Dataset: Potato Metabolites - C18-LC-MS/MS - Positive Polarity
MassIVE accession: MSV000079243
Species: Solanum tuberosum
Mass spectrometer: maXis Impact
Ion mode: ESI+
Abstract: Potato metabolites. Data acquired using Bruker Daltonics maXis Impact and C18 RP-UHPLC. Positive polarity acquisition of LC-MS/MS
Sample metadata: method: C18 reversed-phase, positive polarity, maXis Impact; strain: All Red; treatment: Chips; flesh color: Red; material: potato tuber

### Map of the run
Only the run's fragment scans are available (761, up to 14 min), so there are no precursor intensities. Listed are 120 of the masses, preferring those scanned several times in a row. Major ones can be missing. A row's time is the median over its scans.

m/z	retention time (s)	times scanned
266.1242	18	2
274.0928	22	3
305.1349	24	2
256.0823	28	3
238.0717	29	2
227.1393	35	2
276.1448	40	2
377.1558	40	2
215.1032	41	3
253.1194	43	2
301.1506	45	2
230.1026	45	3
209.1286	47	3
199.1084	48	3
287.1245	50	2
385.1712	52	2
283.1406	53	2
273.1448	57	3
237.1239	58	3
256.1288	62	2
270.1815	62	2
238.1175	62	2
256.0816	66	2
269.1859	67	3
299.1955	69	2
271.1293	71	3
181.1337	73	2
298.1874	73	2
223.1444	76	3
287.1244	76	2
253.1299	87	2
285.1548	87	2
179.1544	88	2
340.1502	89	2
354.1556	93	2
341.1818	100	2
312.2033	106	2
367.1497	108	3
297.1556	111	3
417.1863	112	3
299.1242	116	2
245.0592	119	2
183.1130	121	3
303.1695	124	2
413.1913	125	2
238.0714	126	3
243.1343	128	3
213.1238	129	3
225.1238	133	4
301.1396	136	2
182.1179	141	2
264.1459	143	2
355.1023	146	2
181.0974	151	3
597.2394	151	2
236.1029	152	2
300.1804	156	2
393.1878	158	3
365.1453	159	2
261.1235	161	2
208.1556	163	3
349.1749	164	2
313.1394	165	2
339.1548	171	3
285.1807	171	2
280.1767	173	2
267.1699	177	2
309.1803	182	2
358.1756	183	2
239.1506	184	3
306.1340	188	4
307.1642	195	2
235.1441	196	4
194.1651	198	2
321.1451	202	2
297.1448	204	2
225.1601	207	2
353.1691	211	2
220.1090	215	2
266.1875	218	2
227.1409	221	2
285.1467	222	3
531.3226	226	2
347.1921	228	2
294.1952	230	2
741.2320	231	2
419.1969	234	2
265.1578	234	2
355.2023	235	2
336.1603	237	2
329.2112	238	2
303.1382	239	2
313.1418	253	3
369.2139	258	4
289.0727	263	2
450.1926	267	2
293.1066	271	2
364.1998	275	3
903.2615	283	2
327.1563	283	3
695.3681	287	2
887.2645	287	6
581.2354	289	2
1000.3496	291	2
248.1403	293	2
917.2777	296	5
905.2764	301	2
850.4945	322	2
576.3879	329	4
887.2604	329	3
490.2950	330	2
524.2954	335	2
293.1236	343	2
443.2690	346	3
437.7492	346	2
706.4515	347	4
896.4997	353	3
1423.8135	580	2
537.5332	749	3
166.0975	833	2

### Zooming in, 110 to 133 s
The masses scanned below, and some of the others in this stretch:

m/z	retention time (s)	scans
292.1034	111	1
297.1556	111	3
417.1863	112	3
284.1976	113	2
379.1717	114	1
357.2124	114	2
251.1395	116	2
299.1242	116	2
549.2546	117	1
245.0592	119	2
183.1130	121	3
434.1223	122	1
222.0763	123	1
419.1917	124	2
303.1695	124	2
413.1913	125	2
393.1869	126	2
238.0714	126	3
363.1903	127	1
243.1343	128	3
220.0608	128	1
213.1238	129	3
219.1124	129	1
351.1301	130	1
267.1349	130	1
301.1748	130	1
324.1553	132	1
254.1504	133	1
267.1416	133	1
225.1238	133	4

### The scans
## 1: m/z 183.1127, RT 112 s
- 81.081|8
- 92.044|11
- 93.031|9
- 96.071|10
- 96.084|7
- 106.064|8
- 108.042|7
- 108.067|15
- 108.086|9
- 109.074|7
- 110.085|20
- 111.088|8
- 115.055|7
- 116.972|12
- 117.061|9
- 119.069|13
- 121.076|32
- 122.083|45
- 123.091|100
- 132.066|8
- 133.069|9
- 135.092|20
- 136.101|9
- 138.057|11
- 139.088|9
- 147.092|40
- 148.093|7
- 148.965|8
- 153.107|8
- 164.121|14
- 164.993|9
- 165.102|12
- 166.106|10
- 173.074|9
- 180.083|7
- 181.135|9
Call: Ion C9H15N2O2+, likely [M+H]+ of C9H14N2O2; structure open.
Assigned peaks:
165.102 = C9H13N2O+ (loss of H2O)
147.092 = C9H11N2+ (loss of 2 H2O)
135.092 = C8H11N2+ (loss of CH4O2)
123.091 = C7H11N2+ (loss of C2H4O2)
122.083 = C7H10N2+•
121.076 = C7H9N2+ (loss of C2H6O2)
108.067 = C6H8N2+•
106.064 = C7H8N+ (loss of C2H7NO2)

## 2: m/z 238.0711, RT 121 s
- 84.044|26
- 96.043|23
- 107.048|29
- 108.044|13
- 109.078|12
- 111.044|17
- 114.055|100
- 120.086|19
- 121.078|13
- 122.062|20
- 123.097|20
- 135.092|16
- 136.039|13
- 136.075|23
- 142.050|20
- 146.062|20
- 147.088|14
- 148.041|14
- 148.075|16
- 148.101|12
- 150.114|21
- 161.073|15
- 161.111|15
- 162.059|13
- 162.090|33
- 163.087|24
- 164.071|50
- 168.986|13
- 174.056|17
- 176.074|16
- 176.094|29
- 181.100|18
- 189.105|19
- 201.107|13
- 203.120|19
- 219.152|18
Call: Best ion formula, uncertain: C11H12NO5+. Much of the strong signal is not assigned to this ion.

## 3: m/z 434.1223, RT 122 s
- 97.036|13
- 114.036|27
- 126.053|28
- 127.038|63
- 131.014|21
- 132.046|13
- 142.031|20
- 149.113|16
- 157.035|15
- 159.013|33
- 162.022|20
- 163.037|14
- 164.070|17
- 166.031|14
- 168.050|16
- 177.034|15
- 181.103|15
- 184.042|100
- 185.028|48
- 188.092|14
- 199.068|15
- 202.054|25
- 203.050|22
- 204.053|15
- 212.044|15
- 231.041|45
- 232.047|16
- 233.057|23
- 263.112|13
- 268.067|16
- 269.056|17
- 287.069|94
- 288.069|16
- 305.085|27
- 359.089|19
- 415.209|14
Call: Ion C16H24N3O9S+, likely [M+H]+ of C16H23N3O9S; structure open. Likely class: Carboxylic acids and derivatives.
Assigned peaks:
359.089 = C14H19N2O7S+ (loss of C2H5NO2)
305.085 = C12H17O9+
287.069 = C11H15N2O5S+
269.056 = C14H9N2O4+
268.067 = C8H14NO9+
233.057 = C8H13N2O4S+
231.041 = C11H7N2O4+
212.044 = C11H6N3O2+
204.053 = C10H8N2O3+•
188.092 = C8H14NO4+
184.042 = C8H10NO2S+
168.050 = C4H10NO6+
166.031 = C8H8NOS+
164.070 = C9H10NO2+
163.037 = C7H5N3O2+•
162.022 = C5H8NO3S+
142.031 = C6H8NOS+
127.038 = C6H7O3+
114.036 = C5H8NS+

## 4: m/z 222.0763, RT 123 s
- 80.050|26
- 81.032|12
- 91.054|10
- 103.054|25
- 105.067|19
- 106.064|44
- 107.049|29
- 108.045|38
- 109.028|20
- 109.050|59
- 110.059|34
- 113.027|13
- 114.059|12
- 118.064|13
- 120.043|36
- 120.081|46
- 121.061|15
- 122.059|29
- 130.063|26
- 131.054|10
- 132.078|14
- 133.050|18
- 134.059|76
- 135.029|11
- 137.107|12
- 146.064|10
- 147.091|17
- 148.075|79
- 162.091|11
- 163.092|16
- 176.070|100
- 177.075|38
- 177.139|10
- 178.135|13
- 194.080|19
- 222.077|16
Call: Ion C11H12NO4+, likely [M+H]+ of C11H11NO4; structure open.
Assigned peaks:
222.077 = precursor
194.080 = C10H12NO3+ (loss of CO)
176.070 = C10H10NO2+ (loss of CH2O2)
148.075 = C9H10NO+ (loss of C2H2O3)
134.059 = C8H8NO+ (loss of C3H4O3)
133.050 = C5H9O4+ (loss of C6H3N)
120.081 = C8H10N+
118.064 = C8H8N+
110.059 = C6H8NO+
109.028 = C6H5O2+
108.045 = C6H6NO+
107.049 = C7H7O+
106.064 = C7H8N+
103.054 = C8H7+
91.054 = C7H7+
80.050 = C5H6N+
Candidates for C11H11NO4 [M+H]+, with the chance of each:
1-(4-hydroxyphenyl)-5-oxopyrrolidine-2-carboxylic acid, O=C(O)C1CCC(=O)N1c1ccc(O)cc1 20%
none of these 80%

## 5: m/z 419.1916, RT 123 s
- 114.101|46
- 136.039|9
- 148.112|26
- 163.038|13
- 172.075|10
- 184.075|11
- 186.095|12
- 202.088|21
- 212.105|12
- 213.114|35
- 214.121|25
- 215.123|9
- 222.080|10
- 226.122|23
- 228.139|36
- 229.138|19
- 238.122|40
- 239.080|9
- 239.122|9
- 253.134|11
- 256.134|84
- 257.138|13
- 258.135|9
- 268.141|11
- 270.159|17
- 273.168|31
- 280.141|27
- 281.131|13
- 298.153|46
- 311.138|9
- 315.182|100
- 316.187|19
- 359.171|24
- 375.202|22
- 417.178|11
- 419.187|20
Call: Mass differences fit CO2 to 375.202, C2H4O2 to 359.171. By mass alone: 148.112 C10H14N+, 114.101 C5H12N3+. No confident formula. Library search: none.

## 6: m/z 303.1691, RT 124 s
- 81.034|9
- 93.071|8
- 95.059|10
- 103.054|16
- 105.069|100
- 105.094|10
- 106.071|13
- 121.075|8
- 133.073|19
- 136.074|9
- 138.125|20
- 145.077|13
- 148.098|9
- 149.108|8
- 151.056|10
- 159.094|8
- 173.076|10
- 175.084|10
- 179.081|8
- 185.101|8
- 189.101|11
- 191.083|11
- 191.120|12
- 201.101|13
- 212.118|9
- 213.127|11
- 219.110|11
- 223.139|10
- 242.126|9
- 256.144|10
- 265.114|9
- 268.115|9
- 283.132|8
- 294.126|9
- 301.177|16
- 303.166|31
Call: By mass alone: 105.069 C8H9+, 103.054 C8H7+, 81.034 C5H5O+. No confident formula. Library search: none.

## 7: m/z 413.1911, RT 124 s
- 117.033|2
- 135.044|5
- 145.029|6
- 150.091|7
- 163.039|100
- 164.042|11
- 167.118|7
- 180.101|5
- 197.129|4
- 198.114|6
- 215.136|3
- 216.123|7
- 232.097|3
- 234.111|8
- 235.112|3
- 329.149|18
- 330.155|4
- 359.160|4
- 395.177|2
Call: Ion C19H29N2O8+, likely [M+H]+ of C19H28N2O8; structure open. Likely class: Cinnamic acids and derivatives.
Assigned peaks:
329.149 = C18H21N2O4+
234.111 = C13H16NO3+
216.123 = C10H18NO4+
180.101 = C10H14NO2+
167.118 = C9H15N2O+
163.039 = C9H7O3+
150.091 = C9H12NO+
145.029 = C9H5O2+
135.044 = C8H7O2+
Candidates for C19H28N2O8 [M+H]+, with the chance of each:
O=C(C=Cc1ccc(O)c(O)c1)NCCCCNCC(=O)C(O)C(O)C(O)CO (in silico) 18%
none of these 82%

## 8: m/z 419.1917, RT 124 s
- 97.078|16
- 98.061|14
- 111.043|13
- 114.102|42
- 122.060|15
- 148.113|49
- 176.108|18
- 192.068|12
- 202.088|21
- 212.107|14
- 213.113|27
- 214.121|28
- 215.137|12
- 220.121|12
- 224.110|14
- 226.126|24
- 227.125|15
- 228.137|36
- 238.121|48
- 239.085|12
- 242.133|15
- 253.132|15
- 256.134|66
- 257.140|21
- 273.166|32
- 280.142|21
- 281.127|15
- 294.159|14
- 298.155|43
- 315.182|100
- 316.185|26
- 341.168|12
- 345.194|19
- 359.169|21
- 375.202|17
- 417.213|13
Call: Mass differences fit CO2 to 375.202, C2H4O2 to 359.169. By mass alone: 148.113 C10H14N+, 98.061 C5H8NO+. Candidate ion formulas, none certain: C20H27N4O6+ 0.14. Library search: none.

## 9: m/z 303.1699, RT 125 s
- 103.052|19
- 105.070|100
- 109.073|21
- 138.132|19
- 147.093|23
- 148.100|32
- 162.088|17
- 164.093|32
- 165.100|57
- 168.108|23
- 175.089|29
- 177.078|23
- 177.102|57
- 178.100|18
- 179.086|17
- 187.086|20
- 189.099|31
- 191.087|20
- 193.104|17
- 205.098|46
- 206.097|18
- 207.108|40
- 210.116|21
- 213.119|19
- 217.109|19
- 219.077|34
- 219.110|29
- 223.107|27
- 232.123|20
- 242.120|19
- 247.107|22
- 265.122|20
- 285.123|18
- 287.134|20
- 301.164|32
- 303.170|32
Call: Best ion formula, uncertain: C17H23N2O3+. The call may need more than this one scan.

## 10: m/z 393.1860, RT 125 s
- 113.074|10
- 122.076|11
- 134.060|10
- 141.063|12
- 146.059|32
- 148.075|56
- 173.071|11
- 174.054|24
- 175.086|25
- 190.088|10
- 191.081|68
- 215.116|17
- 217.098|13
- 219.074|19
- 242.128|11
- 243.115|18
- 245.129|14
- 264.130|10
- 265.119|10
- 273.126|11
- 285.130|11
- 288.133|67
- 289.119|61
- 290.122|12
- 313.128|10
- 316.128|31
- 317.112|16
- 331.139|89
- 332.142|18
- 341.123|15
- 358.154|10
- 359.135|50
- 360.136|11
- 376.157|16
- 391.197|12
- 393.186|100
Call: Candidate ion formulas, none certain: C16H29N2O9+ 0.39. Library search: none.

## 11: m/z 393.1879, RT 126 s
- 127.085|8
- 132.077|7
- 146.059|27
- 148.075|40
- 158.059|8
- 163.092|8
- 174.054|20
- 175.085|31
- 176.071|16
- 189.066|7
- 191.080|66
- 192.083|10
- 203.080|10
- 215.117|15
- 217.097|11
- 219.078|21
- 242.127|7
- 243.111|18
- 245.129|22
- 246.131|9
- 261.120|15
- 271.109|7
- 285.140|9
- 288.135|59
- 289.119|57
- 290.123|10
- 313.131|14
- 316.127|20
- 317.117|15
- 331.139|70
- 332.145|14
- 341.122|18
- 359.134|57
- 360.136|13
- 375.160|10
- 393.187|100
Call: No confident formula. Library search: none.

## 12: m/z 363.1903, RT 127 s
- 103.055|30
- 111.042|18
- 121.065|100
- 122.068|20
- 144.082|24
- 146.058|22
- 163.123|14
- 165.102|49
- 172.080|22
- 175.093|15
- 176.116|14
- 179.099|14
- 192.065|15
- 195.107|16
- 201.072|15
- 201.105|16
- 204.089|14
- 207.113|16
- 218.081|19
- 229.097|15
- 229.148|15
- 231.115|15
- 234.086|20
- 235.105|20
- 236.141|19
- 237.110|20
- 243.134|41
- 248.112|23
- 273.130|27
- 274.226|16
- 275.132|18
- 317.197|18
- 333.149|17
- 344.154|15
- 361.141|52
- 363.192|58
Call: By mass alone: 144.082 C10H10N+, 103.055 C8H7+. No confident formula. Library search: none.

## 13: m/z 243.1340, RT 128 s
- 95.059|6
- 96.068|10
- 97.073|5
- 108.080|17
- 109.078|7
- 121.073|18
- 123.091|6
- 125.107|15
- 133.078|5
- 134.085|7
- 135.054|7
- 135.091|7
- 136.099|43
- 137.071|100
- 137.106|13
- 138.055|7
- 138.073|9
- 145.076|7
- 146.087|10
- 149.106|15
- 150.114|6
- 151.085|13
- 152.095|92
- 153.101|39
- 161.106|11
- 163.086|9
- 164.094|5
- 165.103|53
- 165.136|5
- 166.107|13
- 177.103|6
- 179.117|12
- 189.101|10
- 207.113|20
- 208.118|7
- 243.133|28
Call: Ion C11H19N2O4+, likely [M+H]+ of C11H18N2O4; structure open.
Assigned peaks:
243.133 = precursor
207.113 = C11H15N2O2+ (loss of 2 H2O)
189.101 = C11H13N2O+ (loss of 3 H2O)
179.117 = C10H15N2O+ (loss of CH2O2 + H2O)
177.103 = C10H13N2O+
165.103 = C9H13N2O+ (loss of C2H6O3)
163.086 = C9H11N2O+
153.101 = C8H13N2O+ (loss of C3H6O3)
152.095 = C8H12N2O+•
149.106 = C9H13N2+ (loss of C2H6O4)
145.076 = C9H9N2+
138.055 = C7H8NO2+
137.106 = C8H13N2+
137.071 = C7H9N2O+
136.099 = C8H12N2+•
135.091 = C8H11N2+
125.107 = C7H13N2+
123.091 = C7H11N2+
108.080 = C7H10N+

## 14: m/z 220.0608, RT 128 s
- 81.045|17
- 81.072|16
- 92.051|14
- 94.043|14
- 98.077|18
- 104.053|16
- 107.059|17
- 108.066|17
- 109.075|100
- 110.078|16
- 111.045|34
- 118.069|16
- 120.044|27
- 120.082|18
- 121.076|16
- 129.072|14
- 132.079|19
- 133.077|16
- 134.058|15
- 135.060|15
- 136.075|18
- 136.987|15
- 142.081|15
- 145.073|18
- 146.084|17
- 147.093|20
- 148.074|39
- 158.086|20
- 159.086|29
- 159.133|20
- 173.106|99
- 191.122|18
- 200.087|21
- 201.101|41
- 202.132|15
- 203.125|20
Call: Best ion formula, uncertain: C11H10NO4+. This ion alone may not settle the call. Much of the strong signal is not assigned to this ion.

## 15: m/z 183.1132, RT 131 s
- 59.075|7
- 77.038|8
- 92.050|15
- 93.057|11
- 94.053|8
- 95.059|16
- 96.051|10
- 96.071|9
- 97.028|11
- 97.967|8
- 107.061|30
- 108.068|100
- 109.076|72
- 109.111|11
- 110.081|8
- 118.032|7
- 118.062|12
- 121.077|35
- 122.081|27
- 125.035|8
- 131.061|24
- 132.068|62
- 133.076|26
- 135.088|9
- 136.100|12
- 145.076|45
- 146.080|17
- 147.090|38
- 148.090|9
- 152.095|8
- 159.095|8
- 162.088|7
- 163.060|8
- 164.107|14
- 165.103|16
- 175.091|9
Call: Ion C9H15N2O2+, likely [M+H]+ of C9H14N2O2; structure open. Likely class: Diazines.
Assigned peaks:
165.103 = C9H13N2O+ (loss of H2O)
136.100 = C8H12N2+•
133.076 = C8H9N2+
132.068 = C8H8N2+•
131.061 = C8H7N2+
125.035 = C5H5N2O2+ (loss of C4H10)
121.077 = C7H9N2+ (loss of C2H6O2)
109.076 = C6H9N2+ (loss of C3H6O2)
108.068 = C6H8N2+•
107.061 = C6H7N2+ (loss of C3H8O2)
97.028 = C5H5O2+ (loss of C4H10N2)
95.059 = C5H7N2+ (loss of C4H8O2)
93.057 = C6H7N+•
92.050 = C6H6N+ (loss of C3H9NO2)
77.038 = C6H5+

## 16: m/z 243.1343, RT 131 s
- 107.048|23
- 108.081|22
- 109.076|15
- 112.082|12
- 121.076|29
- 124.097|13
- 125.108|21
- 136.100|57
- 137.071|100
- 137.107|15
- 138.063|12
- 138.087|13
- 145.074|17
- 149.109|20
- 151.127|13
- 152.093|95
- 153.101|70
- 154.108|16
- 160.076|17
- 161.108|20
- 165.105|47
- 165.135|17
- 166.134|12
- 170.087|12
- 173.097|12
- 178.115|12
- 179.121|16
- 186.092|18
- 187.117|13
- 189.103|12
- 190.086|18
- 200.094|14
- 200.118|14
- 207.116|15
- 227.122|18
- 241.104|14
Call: Composition C11H19N2O4+; not identified further. This ion alone may not settle the call.
Assigned peaks:
190.086 = C11H12NO2+ (loss of 2 H2O + NH3)
189.103 = C11H13N2O+ (loss of 3 H2O)
161.108 = C10H13N2+
160.076 = C10H10NO+
153.101 = C8H13N2O+ (loss of C3H6O3)
152.093 = C8H12N2O+•
137.107 = C8H13N2+
137.071 = C7H9N2O+
136.100 = C8H12N2+•
125.108 = C7H13N2+
121.076 = C7H9N2+
109.076 = C6H9N2+
108.081 = C7H10N+
107.048 = C7H7O+

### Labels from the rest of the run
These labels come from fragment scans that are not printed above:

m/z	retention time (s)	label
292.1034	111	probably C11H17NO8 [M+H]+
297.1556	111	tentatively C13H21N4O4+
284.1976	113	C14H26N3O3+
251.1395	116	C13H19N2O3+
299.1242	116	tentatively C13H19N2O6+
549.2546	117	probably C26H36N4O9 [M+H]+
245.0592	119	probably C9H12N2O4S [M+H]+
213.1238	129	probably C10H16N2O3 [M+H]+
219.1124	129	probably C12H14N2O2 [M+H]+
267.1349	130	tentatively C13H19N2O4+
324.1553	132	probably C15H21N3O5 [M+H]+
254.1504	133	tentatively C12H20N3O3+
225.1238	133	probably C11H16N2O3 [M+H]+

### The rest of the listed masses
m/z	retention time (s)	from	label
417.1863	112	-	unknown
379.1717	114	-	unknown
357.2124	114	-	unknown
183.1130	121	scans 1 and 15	probably C9H14N2O2 [M+H]+
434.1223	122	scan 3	probably C16H23N3O9S [M+H]+
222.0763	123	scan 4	probably C11H11NO4 [M+H]+
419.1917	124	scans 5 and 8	unknown
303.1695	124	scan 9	tentatively C17H23N2O3+
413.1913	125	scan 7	probably C19H28N2O8 [M+H]+
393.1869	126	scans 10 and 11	unknown
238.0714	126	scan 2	tentatively C11H12NO5+ (the spectrum may be mixed)
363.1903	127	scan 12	unknown
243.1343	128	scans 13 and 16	probably C11H18N2O4 [M+H]+
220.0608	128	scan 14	tentatively C11H10NO4+ (the spectrum may be mixed)
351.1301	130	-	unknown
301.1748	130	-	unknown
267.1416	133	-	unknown